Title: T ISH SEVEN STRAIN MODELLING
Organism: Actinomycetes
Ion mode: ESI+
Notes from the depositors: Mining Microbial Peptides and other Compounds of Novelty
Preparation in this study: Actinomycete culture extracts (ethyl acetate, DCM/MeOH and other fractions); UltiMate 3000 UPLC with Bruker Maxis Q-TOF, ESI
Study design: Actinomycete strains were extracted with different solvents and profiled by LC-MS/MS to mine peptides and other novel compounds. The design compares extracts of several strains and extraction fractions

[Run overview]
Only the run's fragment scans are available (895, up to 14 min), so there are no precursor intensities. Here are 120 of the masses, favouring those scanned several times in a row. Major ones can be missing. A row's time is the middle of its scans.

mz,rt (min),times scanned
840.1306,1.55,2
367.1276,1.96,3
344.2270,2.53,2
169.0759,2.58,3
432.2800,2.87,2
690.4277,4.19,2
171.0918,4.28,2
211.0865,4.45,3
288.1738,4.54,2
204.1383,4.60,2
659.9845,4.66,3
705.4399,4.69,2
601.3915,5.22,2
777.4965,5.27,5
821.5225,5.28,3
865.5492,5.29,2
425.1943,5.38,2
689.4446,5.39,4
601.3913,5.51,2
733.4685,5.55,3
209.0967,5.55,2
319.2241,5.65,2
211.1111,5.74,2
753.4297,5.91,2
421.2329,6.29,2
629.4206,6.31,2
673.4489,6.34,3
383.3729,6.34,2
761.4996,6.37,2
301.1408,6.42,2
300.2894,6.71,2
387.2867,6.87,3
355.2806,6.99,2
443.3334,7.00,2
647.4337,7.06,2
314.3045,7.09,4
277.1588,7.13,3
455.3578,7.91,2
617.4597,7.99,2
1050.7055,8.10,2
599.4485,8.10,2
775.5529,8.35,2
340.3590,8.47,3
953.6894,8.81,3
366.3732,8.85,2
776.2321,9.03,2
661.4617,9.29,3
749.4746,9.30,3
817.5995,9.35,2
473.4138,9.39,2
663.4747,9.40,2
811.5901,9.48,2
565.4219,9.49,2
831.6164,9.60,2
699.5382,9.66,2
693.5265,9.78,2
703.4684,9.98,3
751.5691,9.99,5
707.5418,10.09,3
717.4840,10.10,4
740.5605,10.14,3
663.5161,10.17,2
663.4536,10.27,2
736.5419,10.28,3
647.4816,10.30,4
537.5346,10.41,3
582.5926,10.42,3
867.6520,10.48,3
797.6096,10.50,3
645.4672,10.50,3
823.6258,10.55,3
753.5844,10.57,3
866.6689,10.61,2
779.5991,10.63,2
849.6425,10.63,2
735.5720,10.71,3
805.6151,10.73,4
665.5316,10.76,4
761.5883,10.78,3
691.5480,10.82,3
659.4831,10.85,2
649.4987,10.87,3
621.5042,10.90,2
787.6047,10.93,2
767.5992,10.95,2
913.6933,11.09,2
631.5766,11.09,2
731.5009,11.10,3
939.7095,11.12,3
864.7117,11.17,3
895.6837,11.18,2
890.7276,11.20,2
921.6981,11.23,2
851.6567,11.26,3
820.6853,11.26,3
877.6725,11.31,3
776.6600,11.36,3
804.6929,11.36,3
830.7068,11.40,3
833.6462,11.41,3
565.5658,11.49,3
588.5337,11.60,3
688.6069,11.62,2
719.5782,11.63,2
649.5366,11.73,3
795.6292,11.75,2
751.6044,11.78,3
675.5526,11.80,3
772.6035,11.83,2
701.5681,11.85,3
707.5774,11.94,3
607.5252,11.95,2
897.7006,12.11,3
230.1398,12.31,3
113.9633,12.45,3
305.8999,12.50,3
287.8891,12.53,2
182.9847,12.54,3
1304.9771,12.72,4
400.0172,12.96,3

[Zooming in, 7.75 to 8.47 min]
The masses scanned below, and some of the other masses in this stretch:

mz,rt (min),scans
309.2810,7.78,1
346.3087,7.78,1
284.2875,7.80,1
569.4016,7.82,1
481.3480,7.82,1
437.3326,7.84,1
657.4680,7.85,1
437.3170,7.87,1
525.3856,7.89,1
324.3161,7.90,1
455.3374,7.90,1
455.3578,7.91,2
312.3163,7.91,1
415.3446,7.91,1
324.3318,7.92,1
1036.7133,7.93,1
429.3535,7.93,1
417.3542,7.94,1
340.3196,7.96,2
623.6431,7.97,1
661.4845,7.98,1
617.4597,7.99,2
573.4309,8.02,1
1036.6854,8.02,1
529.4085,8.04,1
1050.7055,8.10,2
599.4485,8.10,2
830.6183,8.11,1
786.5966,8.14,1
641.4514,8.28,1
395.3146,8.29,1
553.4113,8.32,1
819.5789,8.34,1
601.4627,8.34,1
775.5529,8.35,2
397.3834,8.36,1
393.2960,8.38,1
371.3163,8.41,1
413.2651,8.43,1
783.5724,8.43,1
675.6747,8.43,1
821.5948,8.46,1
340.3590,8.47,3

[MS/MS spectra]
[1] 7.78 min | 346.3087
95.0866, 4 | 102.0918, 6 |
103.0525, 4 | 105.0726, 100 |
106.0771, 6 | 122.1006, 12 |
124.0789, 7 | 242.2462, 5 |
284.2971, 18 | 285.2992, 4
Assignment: Ion formula probably C23H40NO+. Much of the strong signal is not assigned to this ion.

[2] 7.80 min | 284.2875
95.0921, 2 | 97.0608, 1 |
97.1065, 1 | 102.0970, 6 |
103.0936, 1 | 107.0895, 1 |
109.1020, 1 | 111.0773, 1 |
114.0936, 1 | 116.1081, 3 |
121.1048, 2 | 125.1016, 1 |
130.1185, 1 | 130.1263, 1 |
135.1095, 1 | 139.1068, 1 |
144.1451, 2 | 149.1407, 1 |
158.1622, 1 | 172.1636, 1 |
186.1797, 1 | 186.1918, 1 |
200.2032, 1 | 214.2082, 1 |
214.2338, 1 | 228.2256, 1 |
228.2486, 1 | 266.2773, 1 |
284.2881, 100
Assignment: Neutral losses: C4H8 to 228.2256.

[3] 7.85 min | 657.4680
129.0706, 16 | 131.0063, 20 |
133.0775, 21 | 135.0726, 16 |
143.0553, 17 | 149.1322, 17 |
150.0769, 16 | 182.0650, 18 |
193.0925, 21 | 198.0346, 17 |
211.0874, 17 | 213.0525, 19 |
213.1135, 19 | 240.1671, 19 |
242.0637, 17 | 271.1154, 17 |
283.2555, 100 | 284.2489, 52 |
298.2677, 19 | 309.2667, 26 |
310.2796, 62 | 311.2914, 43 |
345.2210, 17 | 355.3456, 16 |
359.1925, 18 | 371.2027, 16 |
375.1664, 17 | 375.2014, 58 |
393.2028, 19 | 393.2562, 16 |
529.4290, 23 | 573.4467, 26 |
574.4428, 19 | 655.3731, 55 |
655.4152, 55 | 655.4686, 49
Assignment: By mass alone: 149.1322 C11H17+, 129.0706 C10H9+.

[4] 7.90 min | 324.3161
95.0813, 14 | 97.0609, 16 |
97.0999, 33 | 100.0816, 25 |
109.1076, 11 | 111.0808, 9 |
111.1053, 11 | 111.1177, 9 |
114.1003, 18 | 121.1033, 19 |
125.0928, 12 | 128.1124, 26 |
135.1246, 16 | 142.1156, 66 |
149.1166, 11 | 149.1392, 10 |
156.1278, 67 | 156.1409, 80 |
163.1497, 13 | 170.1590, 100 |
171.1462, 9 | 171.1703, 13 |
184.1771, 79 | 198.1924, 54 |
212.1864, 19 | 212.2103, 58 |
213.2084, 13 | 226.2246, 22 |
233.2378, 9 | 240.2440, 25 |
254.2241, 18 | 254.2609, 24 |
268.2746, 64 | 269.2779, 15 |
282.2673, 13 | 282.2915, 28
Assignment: Neutral losses: C3H6 to 282.2673. By mass alone: 111.1177 C8H15+, 97.0999 C7H13+.

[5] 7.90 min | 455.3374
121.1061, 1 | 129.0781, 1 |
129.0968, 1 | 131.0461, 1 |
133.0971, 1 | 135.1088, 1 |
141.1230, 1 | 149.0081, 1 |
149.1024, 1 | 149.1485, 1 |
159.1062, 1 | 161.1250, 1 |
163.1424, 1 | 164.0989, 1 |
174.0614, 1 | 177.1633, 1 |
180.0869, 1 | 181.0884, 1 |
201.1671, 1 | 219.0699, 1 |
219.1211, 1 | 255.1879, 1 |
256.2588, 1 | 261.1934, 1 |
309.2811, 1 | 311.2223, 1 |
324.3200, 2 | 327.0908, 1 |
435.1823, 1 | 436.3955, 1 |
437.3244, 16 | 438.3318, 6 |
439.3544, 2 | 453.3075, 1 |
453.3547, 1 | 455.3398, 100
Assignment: Neutral losses: H2O to 437.3244. By mass alone: 163.1424 C7H19N2O2+.

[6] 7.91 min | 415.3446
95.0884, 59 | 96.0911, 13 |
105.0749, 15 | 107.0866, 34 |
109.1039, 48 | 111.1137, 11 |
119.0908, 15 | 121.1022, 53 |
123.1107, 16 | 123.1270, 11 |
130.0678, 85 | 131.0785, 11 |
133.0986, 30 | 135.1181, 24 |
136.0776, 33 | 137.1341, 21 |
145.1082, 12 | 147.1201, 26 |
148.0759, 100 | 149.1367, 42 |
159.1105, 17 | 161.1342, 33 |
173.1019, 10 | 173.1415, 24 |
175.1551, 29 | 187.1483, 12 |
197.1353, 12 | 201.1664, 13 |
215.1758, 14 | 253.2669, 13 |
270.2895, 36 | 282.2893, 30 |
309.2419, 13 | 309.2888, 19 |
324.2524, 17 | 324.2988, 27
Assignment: By mass alone: 173.1019 C6H13N4O2+, 121.1022 C9H13+.

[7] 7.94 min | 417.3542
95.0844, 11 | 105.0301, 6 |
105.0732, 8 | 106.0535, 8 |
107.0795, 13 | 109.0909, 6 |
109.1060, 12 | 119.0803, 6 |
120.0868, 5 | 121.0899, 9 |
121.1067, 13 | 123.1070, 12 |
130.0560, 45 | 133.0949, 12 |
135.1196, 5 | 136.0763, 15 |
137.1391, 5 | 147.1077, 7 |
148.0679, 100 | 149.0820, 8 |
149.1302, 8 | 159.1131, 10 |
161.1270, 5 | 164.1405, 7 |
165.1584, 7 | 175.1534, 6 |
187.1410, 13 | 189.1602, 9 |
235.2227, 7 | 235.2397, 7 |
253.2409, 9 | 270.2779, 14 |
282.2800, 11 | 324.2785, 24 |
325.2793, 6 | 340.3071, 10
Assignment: By mass alone: 136.0763 C8H10NO+, 119.0803 C4H11N2O2+.

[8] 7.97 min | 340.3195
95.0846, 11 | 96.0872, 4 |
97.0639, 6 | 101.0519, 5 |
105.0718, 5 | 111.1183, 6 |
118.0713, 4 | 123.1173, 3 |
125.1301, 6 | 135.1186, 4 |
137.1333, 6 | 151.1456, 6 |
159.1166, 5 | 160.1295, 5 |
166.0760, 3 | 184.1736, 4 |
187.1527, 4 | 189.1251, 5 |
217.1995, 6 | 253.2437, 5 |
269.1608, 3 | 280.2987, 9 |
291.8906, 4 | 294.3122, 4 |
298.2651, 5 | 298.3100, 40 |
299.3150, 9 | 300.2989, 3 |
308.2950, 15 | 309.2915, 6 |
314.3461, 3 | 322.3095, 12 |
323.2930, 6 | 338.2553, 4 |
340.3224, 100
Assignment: Composition C21H42NO2+; not identified further.
Peak assignments: 95.0846 C7H11+ | 97.0639 C6H9O+ | 123.1173 C9H15+ | 137.1333 C10H17+ | 159.1166 C12H15+ | 280.2987 C19H38N+ (loss of C2H4O2) | 298.3100 C19H40NO+ (loss of C2H2O) | 308.2950 C20H38NO+ (loss of CH4O) | 322.3095 C21H40NO+ (loss of H2O) | 323.2930 C21H39O2+ (loss of NH3) | 340.3224 C21H42NO2+ precursor

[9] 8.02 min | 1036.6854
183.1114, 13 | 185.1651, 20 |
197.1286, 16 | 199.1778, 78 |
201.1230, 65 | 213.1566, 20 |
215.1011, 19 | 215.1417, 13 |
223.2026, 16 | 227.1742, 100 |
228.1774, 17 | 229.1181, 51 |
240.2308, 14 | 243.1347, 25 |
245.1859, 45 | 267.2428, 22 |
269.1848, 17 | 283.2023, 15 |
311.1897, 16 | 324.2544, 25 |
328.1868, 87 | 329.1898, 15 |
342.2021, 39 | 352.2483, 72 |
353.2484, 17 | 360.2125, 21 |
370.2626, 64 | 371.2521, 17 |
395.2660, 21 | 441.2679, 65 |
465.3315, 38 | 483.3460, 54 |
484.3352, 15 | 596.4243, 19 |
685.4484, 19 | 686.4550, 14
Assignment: C53H94N7O13+; most likely C53H93N7O13 as [M+H]+. No structure assigned.
Chance of each structure for C53H93N7O13 [M+H]+: 11% Surfactin C, CC(C)CCCCCCCCCC1CC(O)=NC(CCC(=O)O)C(O)=NC(CC(C)C)C(O)=NC(CC(C)C)C(O)=NC(C(C)C)C(O)=NC(CC(=O)O)C(O)=NC(CC(C)C)C(O)=NC(CC(C)C)C(=O)O1 | 11% CCCCCCCCCCCCC1CC(=O)NC(CCC(=O)O)C(=O)NC(CC(C)C)C(=O)NC(CC(C)C)C(=O)NC(C(C)C)C(=O)NC(CC(=O)O)C(=O)NC(CC(C)C)C(=O)NC(CC(C)C)C(=O)O1 | 6% CCC(C)CCCCCCCCC1CC(O)=NC(CCC(=O)O)C(O)=NC(CC(C)C)C(O)=NC(CC(C)C)C(O)=NC(C(C)C)C(O)=NC(CC(=O)O)C(O)=NC(CC(C)C)C(O)=NC(CC(C)C)C(=O)O1 | 4% CC(C)CCCCCCCCCCC1OC(=O)C(CC(C)C)NC(=O)C(CC(C)C)NC(=O)C(CC(=O)O)NC(=O)C(C(C)C)NC(=O)C(CC(C)C)NC(=O)C(CC(C)C)NC(=O)C(CCC(=O)O)NC1=O | 68% other
Peak assignments: 183.1114 C9H15N2O2+ | 185.1651 C10H21N2O+ | 197.1286 C10H17N2O2+ | 201.1230 C9H17N2O3+ | 215.1011 C9H15N2O4+ | 215.1417 C15H19O+ | 227.1742 C12H23N2O2+ | 240.2308 C15H30NO+ | 245.1859 C12H25N2O3+ | 267.2428 C16H31N2O+ | 269.1848 C14H25N2O3+ | 283.2023 C15H27N2O3+ | 324.2544 C19H34NO3+ | 370.2626 C14H36N5O6+

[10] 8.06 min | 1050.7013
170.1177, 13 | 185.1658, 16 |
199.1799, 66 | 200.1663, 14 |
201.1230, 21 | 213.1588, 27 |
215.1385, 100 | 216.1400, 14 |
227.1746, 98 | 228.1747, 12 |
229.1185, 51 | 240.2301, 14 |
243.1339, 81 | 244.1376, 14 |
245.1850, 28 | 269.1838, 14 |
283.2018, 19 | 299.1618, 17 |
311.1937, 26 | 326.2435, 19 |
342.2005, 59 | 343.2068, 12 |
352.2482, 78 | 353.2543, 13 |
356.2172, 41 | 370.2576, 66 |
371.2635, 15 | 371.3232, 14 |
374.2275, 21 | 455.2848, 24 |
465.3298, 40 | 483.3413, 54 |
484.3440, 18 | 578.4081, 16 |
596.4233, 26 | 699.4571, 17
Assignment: Likely Surfactin D, CC(C)CCCCCCCCCCC1CC(=O)NC(CCC(=O)O)C(=O)NC(CC(C)C)C(=O)NC(CC(C)C)C(=O)NC(C(C)C)C(=O)NC(CC(=O)O)C(=O)NC(CC(C)C)C(=O)NC(CC(C)C)C(=O)O1 or a close isomer (C54H95N7O13, [M+H]+).
Peak assignments: 170.1177 C9H16NO2+ | 185.1658 C10H21N2O+ | 199.1799 C11H23N2O+ | 201.1230 C9H17N2O3+ | 213.1588 C11H21N2O2+ | 215.1385 C10H19N2O3+ | 227.1746 C12H23N2O2+ | 228.1747 C16H22N+ | 245.1850 C12H25N2O3+ | 283.2018 C15H27N2O3+ | 326.2435 C17H32N3O3+ | 371.3232 C21H43N2O3+

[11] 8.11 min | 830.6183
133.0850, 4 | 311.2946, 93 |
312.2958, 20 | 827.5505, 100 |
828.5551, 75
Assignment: C42H88NO14+; most likely C42H84O14 as [M+NH4]+. No structure assigned. Much of the strong signal is not assigned to this ion.

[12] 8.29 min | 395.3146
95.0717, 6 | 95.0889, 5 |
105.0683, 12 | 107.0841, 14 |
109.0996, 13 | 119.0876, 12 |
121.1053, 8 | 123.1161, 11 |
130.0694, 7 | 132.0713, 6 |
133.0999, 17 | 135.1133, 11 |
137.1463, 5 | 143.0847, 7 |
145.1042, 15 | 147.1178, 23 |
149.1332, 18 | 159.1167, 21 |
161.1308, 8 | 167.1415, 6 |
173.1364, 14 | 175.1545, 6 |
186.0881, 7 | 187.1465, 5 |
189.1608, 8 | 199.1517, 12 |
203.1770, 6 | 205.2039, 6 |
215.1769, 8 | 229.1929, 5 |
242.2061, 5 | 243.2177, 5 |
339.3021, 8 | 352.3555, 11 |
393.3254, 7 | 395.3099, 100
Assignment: By mass alone: 159.1167 C12H15+, 149.1332 C11H17+.

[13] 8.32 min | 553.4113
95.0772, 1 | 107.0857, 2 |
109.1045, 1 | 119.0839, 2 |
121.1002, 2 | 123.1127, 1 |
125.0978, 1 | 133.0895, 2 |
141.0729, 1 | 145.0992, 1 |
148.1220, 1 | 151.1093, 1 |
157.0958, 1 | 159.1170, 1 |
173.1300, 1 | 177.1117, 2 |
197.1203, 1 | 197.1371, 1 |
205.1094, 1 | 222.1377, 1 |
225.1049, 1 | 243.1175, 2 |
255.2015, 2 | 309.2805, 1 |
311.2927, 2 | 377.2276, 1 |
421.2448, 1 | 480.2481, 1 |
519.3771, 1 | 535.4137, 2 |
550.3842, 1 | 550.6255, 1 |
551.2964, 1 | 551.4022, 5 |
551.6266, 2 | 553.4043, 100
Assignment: By mass alone: 159.1170 C12H15+, 107.0857 C8H11+.

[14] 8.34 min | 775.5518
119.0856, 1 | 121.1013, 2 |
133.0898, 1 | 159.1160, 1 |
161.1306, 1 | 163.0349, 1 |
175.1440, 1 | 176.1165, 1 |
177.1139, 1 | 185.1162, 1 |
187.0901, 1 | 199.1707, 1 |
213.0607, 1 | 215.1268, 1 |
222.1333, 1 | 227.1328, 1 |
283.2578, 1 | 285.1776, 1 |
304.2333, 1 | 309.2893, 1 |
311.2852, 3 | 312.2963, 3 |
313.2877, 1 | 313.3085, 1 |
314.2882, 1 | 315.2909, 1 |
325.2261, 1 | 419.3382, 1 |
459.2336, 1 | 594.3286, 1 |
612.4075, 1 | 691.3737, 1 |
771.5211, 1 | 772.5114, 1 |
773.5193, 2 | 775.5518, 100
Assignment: By mass alone: 121.1013 C9H13+, 119.0856 C9H11+.

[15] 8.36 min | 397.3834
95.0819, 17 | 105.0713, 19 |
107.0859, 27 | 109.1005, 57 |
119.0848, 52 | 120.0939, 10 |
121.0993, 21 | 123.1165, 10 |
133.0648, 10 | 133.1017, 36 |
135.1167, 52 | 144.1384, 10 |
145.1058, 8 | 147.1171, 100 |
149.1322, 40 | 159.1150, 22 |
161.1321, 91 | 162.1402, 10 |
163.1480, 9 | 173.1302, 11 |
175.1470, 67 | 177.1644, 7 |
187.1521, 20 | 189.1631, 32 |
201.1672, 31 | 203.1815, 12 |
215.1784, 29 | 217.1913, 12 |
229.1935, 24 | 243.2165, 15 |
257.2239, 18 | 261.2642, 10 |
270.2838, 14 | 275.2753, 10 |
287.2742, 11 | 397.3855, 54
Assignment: Composition C29H49+; not identified further.
Chance of each structure for C29H52O2 [M+H-2H2O]+: 6% CCC(CCC(C)C1CCC2C3CCC4CC(O)CCC4(C)C3CC(O)C12C)C(C)C | 5% Stigmastane-3,6-diol, CCC(CCC(C)C1CCC2C3CC(O)C4CC(O)CCC4(C)C3CCC12C)C(C)C | 89% other
Peak assignments: 107.0859 C8H11+ | 109.1005 C8H13+ | 119.0848 C9H11+ | 123.1165 C9H15+ | 133.1017 C10H13+ | 135.1167 C10H15+ | 147.1171 C11H15+ | 149.1322 C11H17+ | 161.1321 C12H17+ | 163.1480 C12H19+ | 175.1470 C13H19+ | 177.1644 C13H21+ | 189.1631 C14H21+ | 215.1784 C16H23+ | 229.1935 C17H25+ | 257.2239 C19H29+ | 287.2742 C21H35+ | 397.3855 C29H49+ precursor

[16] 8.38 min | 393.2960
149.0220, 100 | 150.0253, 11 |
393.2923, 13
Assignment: C22H42NaO4+; most likely C22H42O4 as [M+Na]+. No structure assigned.

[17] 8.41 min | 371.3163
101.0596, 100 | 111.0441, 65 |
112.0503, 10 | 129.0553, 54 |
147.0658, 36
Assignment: Comes out with scan 16, and together they fit one molecule, C22H42O4, as [M+Na]+ there and [M+H]+ here. [M+H]+ of C22H42O4, probably Di(2-ethylhexyl) adipate, CCCCC(CC)COC(=O)CCCCC(=O)OCC(CC)CCCC.
Chance of each structure for C22H42O4 [M+H]+: 84% Di(2-ethylhexyl) adipate, CCCCC(CC)COC(=O)CCCCC(=O)OCC(CC)CCCC | 16% other
Peak assignments: 101.0596 C5H9O2+ | 111.0441 C6H7O2+ | 129.0553 C6H9O3+ | 147.0658 C6H11O4+

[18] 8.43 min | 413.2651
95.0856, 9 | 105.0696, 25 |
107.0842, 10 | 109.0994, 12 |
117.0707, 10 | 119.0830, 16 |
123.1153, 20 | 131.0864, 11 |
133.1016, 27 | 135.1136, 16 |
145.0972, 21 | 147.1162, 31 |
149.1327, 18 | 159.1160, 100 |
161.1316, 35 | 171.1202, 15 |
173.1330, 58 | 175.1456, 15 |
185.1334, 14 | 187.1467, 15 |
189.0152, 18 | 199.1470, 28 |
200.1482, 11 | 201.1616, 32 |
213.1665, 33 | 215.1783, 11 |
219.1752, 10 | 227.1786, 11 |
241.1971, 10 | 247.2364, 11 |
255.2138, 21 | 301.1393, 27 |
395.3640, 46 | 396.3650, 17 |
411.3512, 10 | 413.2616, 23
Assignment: C24H38NaO4+; most likely C24H38O4 as [M+Na]+. No structure assigned.
Peak assignments: 95.0856 C7H11+ | 105.0696 C8H9+ | 117.0707 C9H9+ | 131.0864 C10H11+ | 133.1016 C10H13+ | 147.1162 C11H15+ | 149.1327 C11H17+ | 159.1160 C12H15+ | 161.1316 C12H17+ | 173.1330 C13H17+ | 185.1334 C14H17+ | 189.0152 C8H6NaO4+ | 199.1470 C15H19+ | 219.1752 C15H23O+ | 227.1786 C17H23+ | 301.1393 C16H22NaO4+ | 413.2616 C24H38NaO4+ precursor

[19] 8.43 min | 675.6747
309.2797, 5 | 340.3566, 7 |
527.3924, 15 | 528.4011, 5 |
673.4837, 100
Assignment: Ion formula probably C44H87N2O2+. Another ion of the same compound would help confirm this. Much of the strong signal is not assigned to this ion.

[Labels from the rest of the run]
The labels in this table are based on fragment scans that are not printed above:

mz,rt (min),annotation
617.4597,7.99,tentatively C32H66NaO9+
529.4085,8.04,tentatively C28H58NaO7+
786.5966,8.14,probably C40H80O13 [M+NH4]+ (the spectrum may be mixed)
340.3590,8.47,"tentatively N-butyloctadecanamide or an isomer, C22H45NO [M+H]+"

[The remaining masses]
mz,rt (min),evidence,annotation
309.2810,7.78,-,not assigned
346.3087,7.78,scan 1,tentatively C23H40NO+ (the spectrum may be mixed)
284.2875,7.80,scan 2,not assigned
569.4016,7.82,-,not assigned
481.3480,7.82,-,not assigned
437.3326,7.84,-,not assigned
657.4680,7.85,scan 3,not assigned
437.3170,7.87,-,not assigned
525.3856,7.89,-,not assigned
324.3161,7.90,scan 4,not assigned
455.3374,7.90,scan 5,not assigned
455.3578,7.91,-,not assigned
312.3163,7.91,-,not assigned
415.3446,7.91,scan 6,not assigned
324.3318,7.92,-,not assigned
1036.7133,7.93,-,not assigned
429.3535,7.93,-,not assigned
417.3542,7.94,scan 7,not assigned
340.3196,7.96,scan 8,C21H42NO2+
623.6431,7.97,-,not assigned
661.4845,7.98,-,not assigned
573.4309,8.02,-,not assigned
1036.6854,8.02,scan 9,probably C53H93N7O13 [M+H]+
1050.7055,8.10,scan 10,"likely Surfactin D or an isomer, C54H95N7O13 [M+H]+"
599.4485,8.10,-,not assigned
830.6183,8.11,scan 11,probably C42H84O14 [M+NH4]+ (the spectrum may be mixed)
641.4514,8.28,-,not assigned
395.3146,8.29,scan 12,not assigned
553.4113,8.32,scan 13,not assigned
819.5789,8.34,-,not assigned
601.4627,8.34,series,"probably an ethoxylated polymer, in a series 44.026 Da apart in neutral mass"
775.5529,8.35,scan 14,not assigned
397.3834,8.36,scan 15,C29H49+
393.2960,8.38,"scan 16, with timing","probably [M+Na]+ of the molecule that gives 371.3163 (likely Di(2-ethylhexyl) adipate), usually a lab contaminant"
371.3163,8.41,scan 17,"likely Di(2-ethylhexyl) adipate, C22H42O4 [M+H]+, usually a lab contaminant"
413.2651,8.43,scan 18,probably C24H38O4 [M+Na]+
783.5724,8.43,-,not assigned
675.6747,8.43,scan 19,tentatively C44H87N2O2+ (the spectrum may be mixed)
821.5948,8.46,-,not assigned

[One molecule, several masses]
- At 8.41 min, 2 masses probably come from one molecule, likely Di(2-ethylhexyl) adipate (C22H42O4), usually a lab contaminant: 371.3163 [M+H]+ and 393.2960 [M+Na]+.